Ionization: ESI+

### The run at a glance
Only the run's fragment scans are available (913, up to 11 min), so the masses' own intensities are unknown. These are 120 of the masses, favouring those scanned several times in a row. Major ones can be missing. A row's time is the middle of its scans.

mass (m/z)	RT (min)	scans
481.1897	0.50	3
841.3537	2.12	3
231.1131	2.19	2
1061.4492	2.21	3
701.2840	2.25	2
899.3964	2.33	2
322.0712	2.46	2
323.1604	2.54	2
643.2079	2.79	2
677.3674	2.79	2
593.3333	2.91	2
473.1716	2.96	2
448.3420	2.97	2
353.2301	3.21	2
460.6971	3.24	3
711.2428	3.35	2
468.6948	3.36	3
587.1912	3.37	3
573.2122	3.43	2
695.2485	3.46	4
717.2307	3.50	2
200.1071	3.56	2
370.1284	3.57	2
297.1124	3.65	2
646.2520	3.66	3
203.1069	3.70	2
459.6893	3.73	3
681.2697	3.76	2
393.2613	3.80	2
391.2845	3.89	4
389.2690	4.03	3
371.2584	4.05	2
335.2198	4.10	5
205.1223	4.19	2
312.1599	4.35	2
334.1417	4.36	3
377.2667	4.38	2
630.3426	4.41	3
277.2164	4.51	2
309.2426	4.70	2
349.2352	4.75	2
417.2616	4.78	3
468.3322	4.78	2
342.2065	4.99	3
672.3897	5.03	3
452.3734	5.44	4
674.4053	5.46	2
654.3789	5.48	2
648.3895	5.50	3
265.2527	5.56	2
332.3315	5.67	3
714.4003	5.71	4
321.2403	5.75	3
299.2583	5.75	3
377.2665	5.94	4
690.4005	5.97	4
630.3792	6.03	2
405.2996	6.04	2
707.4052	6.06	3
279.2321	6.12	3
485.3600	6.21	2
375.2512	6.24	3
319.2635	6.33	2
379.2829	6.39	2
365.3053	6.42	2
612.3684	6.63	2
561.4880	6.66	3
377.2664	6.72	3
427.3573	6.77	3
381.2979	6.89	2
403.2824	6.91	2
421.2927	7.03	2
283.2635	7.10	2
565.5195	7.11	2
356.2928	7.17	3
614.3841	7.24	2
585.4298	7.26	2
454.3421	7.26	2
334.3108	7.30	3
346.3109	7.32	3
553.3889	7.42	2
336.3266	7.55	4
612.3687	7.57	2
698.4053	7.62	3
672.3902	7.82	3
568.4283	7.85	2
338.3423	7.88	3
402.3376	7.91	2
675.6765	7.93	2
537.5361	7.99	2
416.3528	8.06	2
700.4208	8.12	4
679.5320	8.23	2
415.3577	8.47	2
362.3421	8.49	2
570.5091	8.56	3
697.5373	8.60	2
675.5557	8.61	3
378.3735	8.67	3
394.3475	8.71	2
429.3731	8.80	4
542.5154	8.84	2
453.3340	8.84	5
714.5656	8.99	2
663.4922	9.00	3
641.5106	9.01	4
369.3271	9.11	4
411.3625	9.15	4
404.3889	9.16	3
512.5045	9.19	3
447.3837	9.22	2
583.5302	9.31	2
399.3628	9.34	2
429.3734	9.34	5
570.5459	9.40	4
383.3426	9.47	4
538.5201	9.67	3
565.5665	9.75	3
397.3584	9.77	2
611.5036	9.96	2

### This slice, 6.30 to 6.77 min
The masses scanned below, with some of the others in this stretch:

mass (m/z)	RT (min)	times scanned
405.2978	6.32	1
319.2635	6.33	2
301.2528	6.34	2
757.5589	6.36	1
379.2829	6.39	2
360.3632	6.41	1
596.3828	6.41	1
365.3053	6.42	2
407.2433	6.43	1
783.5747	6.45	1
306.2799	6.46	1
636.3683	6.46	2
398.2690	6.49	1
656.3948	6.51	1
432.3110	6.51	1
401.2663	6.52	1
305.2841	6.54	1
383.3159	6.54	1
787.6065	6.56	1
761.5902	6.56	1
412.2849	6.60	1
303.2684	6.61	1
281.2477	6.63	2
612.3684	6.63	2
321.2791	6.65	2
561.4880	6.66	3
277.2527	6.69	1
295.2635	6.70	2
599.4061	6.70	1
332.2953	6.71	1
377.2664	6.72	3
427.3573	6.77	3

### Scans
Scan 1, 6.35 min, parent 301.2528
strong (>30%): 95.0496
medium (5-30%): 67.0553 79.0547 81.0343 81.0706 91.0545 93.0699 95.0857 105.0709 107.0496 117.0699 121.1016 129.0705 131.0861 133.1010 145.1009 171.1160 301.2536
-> The ion is C21H33O+.
Annotated peaks: 67.0553 C5H7+; 79.0547 C6H7+; 81.0343 C5H5O+; 81.0706 C6H9+; 91.0545 C7H7+; 93.0699 C7H9+; 95.0496 C6H7O+; 95.0857 C7H11+; 105.0709 C8H9+ (loss of C13H24O); 107.0496 C7H7O+ (loss of C14H26); 117.0699 C9H9+ (loss of C12H24O); 121.1016 C9H13+ (loss of C12H20O); 129.0705 C10H9+ (loss of C11H24O); 131.0861 C10H11+ (loss of C11H22O); 133.1010 C10H13+ (loss of C11H20O); 145.1009 C11H13+ (loss of C10H20O); 301.2536 C21H33O+ precursor

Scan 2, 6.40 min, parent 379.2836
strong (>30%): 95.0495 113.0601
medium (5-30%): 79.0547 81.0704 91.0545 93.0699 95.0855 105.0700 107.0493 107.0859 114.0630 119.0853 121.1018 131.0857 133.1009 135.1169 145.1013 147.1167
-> Ion C23H39O4+, likely [M+H]+ of C23H38O4; structure open.
Annotated peaks: 79.0547 C6H7+; 81.0704 C6H9+; 91.0545 C7H7+; 93.0699 C7H9+; 95.0495 C6H7O+; 95.0855 C7H11+; 105.0700 C8H9+; 107.0493 C7H7O+; 107.0859 C8H11+; 113.0601 C6H9O2+; 119.0853 C9H11+; 121.1018 C9H13+; 131.0857 C10H11+; 133.1009 C10H13+; 135.1169 C10H15+; 145.1013 C11H13+; 147.1167 C11H15+
Ranked candidates for C23H38O4 [M+H]+: Persenone A, CCCCCC=CCC=CCCCCCC=CC(=O)CC(O)COC(C)=O 0.49; none of these 0.51

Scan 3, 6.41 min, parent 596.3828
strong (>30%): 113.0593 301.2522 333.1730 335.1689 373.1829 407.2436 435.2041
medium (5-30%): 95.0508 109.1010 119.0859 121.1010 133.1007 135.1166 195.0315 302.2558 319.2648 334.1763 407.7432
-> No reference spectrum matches. No formula scored well. Fragments with one fitting formula: 135.1166 C10H15+, 121.1010 C9H13+, 119.0859 C9H11+, 109.1010 C8H13+.

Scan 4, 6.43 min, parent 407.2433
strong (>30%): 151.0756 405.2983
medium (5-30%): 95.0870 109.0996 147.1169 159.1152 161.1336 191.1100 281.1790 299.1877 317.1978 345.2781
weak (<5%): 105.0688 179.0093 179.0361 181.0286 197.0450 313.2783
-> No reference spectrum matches. No formula scored well. Fragments with one fitting formula: 151.0756 C9H11O2+, 147.1169 C11H15+.

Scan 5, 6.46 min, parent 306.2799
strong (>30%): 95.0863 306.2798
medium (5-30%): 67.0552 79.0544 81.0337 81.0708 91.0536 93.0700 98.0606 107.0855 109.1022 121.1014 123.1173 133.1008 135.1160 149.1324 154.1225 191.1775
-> Ion formula probably C20H36NO+.
Annotated peaks: 67.0552 C5H7+; 79.0544 C6H7+; 81.0337 C5H5O+; 81.0708 C6H9+; 91.0536 C7H7+; 93.0700 C7H9+; 95.0863 C7H11+; 98.0606 C5H8NO+; 107.0855 C8H11+ (loss of C12H25NO); 109.1022 C8H13+ (loss of C12H23NO); 121.1014 C9H13+ (loss of C11H23NO); 123.1173 C9H15+ (loss of C11H21NO); 133.1008 C10H13+ (loss of C10H23NO); 149.1324 C11H17+ (loss of C9H19NO); 154.1225 C9H16NO+ (loss of C11H20); 306.2798 C20H36NO+ precursor

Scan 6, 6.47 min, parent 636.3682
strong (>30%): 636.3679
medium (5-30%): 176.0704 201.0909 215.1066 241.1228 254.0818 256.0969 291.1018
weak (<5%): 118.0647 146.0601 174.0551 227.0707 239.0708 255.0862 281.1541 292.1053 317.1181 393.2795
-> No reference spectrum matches. Candidate ion formulas, none certain: C33H54N3O7S+ 0.32.

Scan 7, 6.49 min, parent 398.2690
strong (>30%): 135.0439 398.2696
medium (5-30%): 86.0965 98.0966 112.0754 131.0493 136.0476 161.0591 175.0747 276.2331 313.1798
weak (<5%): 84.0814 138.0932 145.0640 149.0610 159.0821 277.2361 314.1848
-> [M+H]+ of C25H35NO3; a weak lead is O=C(C=CCCCCCCCCC=Cc1ccc2c(c1)OCO2)N1CCCCC1 or something close to it. Class: Benzodioxoles.
Annotated peaks: 86.0965 C5H12N+; 98.0966 C6H12N+; 112.0754 C6H10NO+; 131.0493 C9H7O+; 135.0439 C8H7O2+; 145.0640 C10H9O+; 161.0591 C10H9O2+; 175.0747 C11H11O2+; 276.2331 C18H30NO+ (loss of C7H6O2); 313.1798 C20H25O3+ (loss of C5H11N); 398.2696 C25H36NO3+ precursor

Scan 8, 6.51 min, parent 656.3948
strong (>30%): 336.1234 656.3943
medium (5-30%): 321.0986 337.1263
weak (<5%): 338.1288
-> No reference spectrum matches. Candidate ion formulas, none certain: C33H58N3O8S+ 0.08.

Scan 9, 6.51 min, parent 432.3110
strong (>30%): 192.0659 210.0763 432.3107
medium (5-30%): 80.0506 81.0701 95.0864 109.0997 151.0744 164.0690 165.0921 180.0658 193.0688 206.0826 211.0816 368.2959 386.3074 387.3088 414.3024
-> The ion is C26H42NO4+.
Annotated peaks: 81.0701 C6H9+; 95.0864 C7H11+; 165.0921 C10H13O2+; 180.0658 C9H10NO3+; 192.0659 C10H10NO3+; 210.0763 C10H12NO4+; 368.2959 C25H38NO+ (loss of CH2O2 + H2O); 432.3107 C26H42NO4+ precursor

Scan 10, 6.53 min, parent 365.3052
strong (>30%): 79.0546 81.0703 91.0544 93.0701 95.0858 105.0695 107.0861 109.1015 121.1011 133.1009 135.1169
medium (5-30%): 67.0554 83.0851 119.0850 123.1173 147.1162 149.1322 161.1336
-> The ion is C23H41O3+.
Annotated peaks: 79.0546 C6H7+; 81.0703 C6H9+; 83.0851 C6H11+; 91.0544 C7H7+; 93.0701 C7H9+; 95.0858 C7H11+; 105.0695 C8H9+; 107.0861 C8H11+; 109.1015 C8H13+; 119.0850 C9H11+; 121.1011 C9H13+; 123.1173 C9H15+; 133.1009 C10H13+; 135.1169 C10H15+; 147.1162 C11H15+; 149.1322 C11H17+; 161.1336 C12H17+

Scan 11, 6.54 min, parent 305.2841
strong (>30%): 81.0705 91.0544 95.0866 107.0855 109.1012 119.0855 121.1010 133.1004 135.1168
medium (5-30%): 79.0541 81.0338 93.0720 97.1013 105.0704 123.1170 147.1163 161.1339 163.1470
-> The ion is C21H37O+.
Annotated peaks: 79.0541 C6H7+; 81.0338 C5H5O+; 81.0705 C6H9+; 91.0544 C7H7+; 95.0866 C7H11+; 97.1013 C7H13+; 105.0704 C8H9+; 107.0855 C8H11+ (loss of C13H26O); 109.1012 C8H13+ (loss of C13H24O); 119.0855 C9H11+ (loss of C12H26O); 121.1010 C9H13+ (loss of C12H24O); 123.1170 C9H15+ (loss of C12H22O); 133.1004 C10H13+ (loss of C11H24O); 135.1168 C10H15+ (loss of C11H22O); 147.1163 C11H15+ (loss of C10H22O)

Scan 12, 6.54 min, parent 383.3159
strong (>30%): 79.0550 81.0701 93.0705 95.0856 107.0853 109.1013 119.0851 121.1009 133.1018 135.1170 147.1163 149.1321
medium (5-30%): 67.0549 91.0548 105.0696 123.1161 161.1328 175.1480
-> Ion C23H43O4+, likely [M+H]+ of C23H42O4; structure open.
Annotated peaks: 67.0549 C5H7+; 79.0550 C6H7+; 81.0701 C6H9+; 91.0548 C7H7+; 93.0705 C7H9+; 95.0856 C7H11+; 105.0696 C8H9+; 107.0853 C8H11+; 109.1013 C8H13+; 119.0851 C9H11+; 121.1009 C9H13+; 123.1161 C9H15+; 133.1018 C10H13+; 135.1170 C10H15+; 147.1163 C11H15+; 149.1321 C11H17+; 161.1328 C12H17+; 175.1480 C13H19+

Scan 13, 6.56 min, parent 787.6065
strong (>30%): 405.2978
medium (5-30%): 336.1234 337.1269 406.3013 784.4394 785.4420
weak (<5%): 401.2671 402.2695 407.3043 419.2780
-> Elutes with scan 12, and together they fit one molecule, C23H42O4, as [M+H]+ there and [2M+Na]+ here. That would make the ion C46H84NaO8+.
Annotated peaks: 337.1269 C15H22NaO7+; 401.2671 C23H38NaO4+; 405.2978 C23H42NaO4+

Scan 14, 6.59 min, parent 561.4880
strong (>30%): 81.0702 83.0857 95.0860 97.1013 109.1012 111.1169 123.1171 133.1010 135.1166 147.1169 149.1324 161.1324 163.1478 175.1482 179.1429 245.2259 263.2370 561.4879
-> The ion is C36H65O4+. Class: Fatty Acyls.
Annotated peaks: 81.0702 C6H9+; 83.0857 C6H11+; 95.0860 C7H11+; 97.1013 C7H13+; 109.1012 C8H13+; 111.1169 C8H15+; 123.1171 C9H15+; 133.1010 C10H13+; 135.1166 C10H15+; 147.1169 C11H15+; 149.1324 C11H17+; 161.1324 C12H17+; 163.1478 C12H19+; 175.1482 C13H19+; 179.1429 C12H19O+; 245.2259 C18H29+; 263.2370 C18H31O+; 561.4879 C36H65O4+ precursor

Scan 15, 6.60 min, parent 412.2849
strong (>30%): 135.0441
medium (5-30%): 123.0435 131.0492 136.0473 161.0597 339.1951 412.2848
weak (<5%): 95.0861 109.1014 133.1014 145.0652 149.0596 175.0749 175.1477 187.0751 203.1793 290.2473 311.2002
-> Putatively Brachystamide b (C26H37NO3, [M+H]+): O=C(C=CC=CCCCCCCCCC=Cc1ccc2c(c1)OCO2)NCC(C)C Chain, branch and double-bond positions are not determined. Class: Benzodioxoles.
Annotated peaks: 123.0435 C7H7O2+; 131.0492 C9H7O+; 135.0441 C8H7O2+; 145.0652 C10H9O+; 149.0596 C9H9O2+; 161.0597 C10H9O2+; 175.0749 C11H11O2+; 187.0751 C12H11O2+; 290.2473 C19H32NO+ (loss of C7H6O2); 311.2002 C21H27O2+ (loss of C5H11NO); 339.1951 C22H27O3+ (loss of C4H11N); 412.2848 C26H38NO3+ precursor

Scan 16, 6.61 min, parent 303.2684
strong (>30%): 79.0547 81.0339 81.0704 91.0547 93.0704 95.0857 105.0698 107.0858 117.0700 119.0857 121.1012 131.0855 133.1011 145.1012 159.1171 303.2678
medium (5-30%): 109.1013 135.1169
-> The ion is C21H35O+.
Annotated peaks: 79.0547 C6H7+; 81.0339 C5H5O+; 81.0704 C6H9+; 91.0547 C7H7+; 93.0704 C7H9+; 95.0857 C7H11+; 105.0698 C8H9+ (loss of C13H26O); 107.0858 C8H11+ (loss of C13H24O); 109.1013 C8H13+ (loss of C13H22O); 117.0700 C9H9+ (loss of C12H26O); 119.0857 C9H11+ (loss of C12H24O); 121.1012 C9H13+ (loss of C12H22O); 131.0855 C10H11+ (loss of C11H24O); 133.1011 C10H13+ (loss of C11H22O); 135.1169 C10H15+ (loss of C11H20O); 145.1012 C11H13+ (loss of C10H22O); 159.1171 C12H15+ (loss of C9H20O); 303.2678 C21H35O+ precursor

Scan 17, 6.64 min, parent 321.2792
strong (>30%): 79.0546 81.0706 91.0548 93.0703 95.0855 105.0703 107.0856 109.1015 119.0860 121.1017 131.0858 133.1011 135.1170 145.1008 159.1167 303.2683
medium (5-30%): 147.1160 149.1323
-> The ion is C21H37O2+.
Annotated peaks: 79.0546 C6H7+; 81.0706 C6H9+; 91.0548 C7H7+; 93.0703 C7H9+; 95.0855 C7H11+; 105.0703 C8H9+; 107.0856 C8H11+; 109.1015 C8H13+; 119.0860 C9H11+; 121.1017 C9H13+; 131.0858 C10H11+; 133.1011 C10H13+ (loss of C11H24O2); 135.1170 C10H15+ (loss of C11H22O2); 145.1008 C11H13+; 149.1323 C11H17+ (loss of C10H20O2); 159.1167 C12H15+; 303.2683 C21H35O+ (loss of H2O)

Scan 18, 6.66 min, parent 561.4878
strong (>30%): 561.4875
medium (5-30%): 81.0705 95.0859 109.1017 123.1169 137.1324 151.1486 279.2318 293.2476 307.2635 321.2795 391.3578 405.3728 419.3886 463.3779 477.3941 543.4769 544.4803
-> The ion is C36H65O4+. Class: Fatty Acyls.
Annotated peaks: 81.0705 C6H9+; 95.0859 C7H11+; 109.1017 C8H13+; 123.1169 C9H15+; 137.1324 C10H17+; 151.1486 C11H19+; 279.2318 C18H31O2+; 293.2476 C19H33O2+; 307.2635 C20H35O2+; 321.2795 C21H37O2+; 391.3578 C26H47O2+ (loss of C10H18O2); 405.3728 C27H49O2+ (loss of C9H16O2); 419.3886 C28H51O2+ (loss of C8H14O2); 463.3779 C29H51O4+ (loss of C7H14); 477.3941 C30H53O4+ (loss of C6H12); 543.4769 C36H63O3+ (loss of H2O); 561.4875 C36H65O4+ precursor

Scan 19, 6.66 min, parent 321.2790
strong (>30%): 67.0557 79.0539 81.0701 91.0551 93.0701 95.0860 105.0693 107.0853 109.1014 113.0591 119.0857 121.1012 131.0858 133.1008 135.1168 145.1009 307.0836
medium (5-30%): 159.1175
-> The ion is C21H37O2+.
Annotated peaks: 79.0539 C6H7+; 81.0701 C6H9+; 91.0551 C7H7+; 93.0701 C7H9+; 95.0860 C7H11+; 105.0693 C8H9+; 107.0853 C8H11+; 109.1014 C8H13+; 113.0591 C6H9O2+; 119.0857 C9H11+; 121.1012 C9H13+; 131.0858 C10H11+; 133.1008 C10H13+ (loss of C11H24O2); 135.1168 C10H15+ (loss of C11H22O2); 145.1009 C11H13+; 159.1175 C12H15+

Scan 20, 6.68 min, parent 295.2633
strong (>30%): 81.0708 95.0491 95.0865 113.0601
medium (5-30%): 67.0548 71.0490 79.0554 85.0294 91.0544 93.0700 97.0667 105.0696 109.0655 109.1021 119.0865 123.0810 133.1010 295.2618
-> The ion is C19H35O2+.
Annotated peaks: 67.0548 C5H7+; 71.0490 C4H7O+; 81.0708 C6H9+; 85.0294 C4H5O2+; 91.0544 C7H7+; 93.0700 C7H9+; 95.0491 C6H7O+; 95.0865 C7H11+; 105.0696 C8H9+; 109.0655 C7H9O+ (loss of C12H26O); 109.1021 C8H13+ (loss of C11H22O2); 113.0601 C6H9O2+ (loss of C13H26); 119.0865 C9H11+; 123.0810 C8H11O+ (loss of C11H24O); 133.1010 C10H13+; 295.2618 C19H35O2+ precursor

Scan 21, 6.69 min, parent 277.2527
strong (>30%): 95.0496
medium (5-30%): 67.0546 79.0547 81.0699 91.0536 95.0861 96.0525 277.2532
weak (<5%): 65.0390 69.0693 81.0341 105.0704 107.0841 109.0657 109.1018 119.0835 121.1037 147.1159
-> The ion is C19H33O+.
Annotated peaks: 67.0546 C5H7+; 69.0693 C5H9+; 79.0547 C6H7+ (loss of C13H26O); 81.0341 C5H5O+ (loss of C14H28); 81.0699 C6H9+ (loss of C13H24O); 91.0536 C7H7+ (loss of C12H26O); 95.0496 C6H7O+ (loss of C13H26); 95.0861 C7H11+ (loss of C12H22O); 109.1018 C8H13+ (loss of C11H20O); 277.2532 C19H33O+ precursor
Ranked candidates: 1-(furan-2-yl)pentadecan-1-ol, CCCCCCCCCCCCCCC(O)c1ccco1 as [M+H-H2O]+ 0.08; 2-[(E)-pentadec-1-enyl]furan, CCCCCCCCCCCCCC=Cc1ccco1 as [M+H]+ 0.06; none of these 0.86

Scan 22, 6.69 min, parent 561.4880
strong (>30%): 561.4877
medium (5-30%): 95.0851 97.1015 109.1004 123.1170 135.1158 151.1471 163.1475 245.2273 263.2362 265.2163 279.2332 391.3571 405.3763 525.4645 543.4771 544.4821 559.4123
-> The ion is C36H65O4+. This scan alone may not settle the call.
Annotated peaks: 95.0851 C7H11+; 97.1015 C7H13+; 109.1004 C8H13+; 123.1170 C9H15+; 163.1475 C12H19+; 245.2273 C18H29+; 265.2163 C17H29O2+; 279.2332 C18H31O2+; 391.3571 C26H47O2+ (loss of C10H18O2); 543.4771 C36H63O3+ (loss of H2O); 561.4877 C36H65O4+ precursor

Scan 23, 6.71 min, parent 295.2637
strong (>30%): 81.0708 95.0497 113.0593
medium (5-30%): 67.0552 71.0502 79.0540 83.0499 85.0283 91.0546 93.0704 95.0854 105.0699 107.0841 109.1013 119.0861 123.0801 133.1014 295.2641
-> The ion is C19H35O2+.
Annotated peaks: 67.0552 C5H7+; 71.0502 C4H7O+; 79.0540 C6H7+; 81.0708 C6H9+; 83.0499 C5H7O+; 85.0283 C4H5O2+; 91.0546 C7H7+; 93.0704 C7H9+; 95.0497 C6H7O+; 95.0854 C7H11+; 105.0699 C8H9+; 109.1013 C8H13+ (loss of C11H22O2); 113.0593 C6H9O2+ (loss of C13H26); 119.0861 C9H11+; 123.0801 C8H11O+ (loss of C11H24O); 133.1014 C10H13+; 295.2641 C19H35O2+ precursor

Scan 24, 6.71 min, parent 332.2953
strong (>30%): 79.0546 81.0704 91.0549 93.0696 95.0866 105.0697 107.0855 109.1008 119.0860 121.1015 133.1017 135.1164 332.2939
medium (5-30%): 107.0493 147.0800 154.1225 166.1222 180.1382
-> A weak lead: FA 18:4 amide of isobutylamine, C22H37NO, [M+H]+.
Annotated peaks: 79.0546 C6H7+; 81.0704 C6H9+; 91.0549 C7H7+; 93.0696 C7H9+; 95.0866 C7H11+; 105.0697 C8H9+; 107.0493 C7H7O+; 107.0855 C8H11+; 109.1008 C8H13+; 119.0860 C9H11+; 121.1015 C9H13+; 133.1017 C10H13+ (loss of C12H25NO); 135.1164 C10H15+ (loss of C12H23NO); 147.0800 C10H11O+ (loss of C12H27N); 154.1225 C9H16NO+ (loss of C13H22); 166.1222 C10H16NO+ (loss of C12H22); 180.1382 C11H18NO+ (loss of C11H20); 332.2939 C22H38NO+ precursor

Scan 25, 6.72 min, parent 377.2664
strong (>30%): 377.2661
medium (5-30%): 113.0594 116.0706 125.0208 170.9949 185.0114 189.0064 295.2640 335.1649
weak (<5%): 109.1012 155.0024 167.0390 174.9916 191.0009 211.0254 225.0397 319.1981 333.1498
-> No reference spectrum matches. No formula scored well. Fragments with one fitting formula: 116.0706 C5H10NO2+, 113.0594 C6H9O2+, 109.1012 C8H13+.

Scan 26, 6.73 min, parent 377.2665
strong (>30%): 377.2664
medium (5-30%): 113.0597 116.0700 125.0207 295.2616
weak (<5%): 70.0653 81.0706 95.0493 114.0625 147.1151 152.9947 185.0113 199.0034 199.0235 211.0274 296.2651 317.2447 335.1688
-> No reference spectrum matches. No formula scored well. Precursor loses C2H4O2 to 317.2447. Fragments with one fitting formula: 113.0597 C6H9O2+, 95.0493 C6H7O+, 70.0653 C4H8N+.

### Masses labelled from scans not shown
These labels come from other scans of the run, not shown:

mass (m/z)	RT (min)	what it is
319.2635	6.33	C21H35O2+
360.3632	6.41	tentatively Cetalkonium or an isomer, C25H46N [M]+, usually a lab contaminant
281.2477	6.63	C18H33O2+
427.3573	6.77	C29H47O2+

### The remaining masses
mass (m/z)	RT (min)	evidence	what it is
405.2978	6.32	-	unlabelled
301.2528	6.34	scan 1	C21H33O+
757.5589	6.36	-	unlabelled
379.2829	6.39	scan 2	probably C23H38O4 [M+H]+
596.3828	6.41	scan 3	unlabelled
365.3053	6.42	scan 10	C23H41O3+
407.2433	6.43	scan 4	unlabelled
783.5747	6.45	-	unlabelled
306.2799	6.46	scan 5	tentatively C20H36NO+
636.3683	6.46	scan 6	unlabelled
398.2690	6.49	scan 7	tentatively O=C(C=CCCCCCCCCC=Cc1ccc2c(c1)OCO2)N1CCCCC1 or an isomer, C25H35NO3 [M+H]+
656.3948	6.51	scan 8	unlabelled
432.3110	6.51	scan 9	C26H42NO4+
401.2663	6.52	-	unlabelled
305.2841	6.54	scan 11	C21H37O+
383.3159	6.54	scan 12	probably C23H42O4 [M+H]+
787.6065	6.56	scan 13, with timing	probably [2M+Na]+ of the molecule that gives 383.3159 (C23H42O4)
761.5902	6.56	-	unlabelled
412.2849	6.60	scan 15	putatively Brachystamide b or an isomer, C26H37NO3 [M+H]+
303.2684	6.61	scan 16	C21H35O+
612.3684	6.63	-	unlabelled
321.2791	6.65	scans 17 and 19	C21H37O2+
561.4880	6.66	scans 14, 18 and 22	C36H65O4+
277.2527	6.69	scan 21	C19H33O+
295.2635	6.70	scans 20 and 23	C19H35O2+
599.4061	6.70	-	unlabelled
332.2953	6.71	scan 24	tentatively FA 18:4 amide of isobutylamine, C22H37NO [M+H]+
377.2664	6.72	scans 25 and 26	unlabelled

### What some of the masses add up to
- At 6.54 min, 2 masses probably come from one molecule, C23H42O4: 383.3159 [M+H]+ and 787.6065 [2M+Na]+.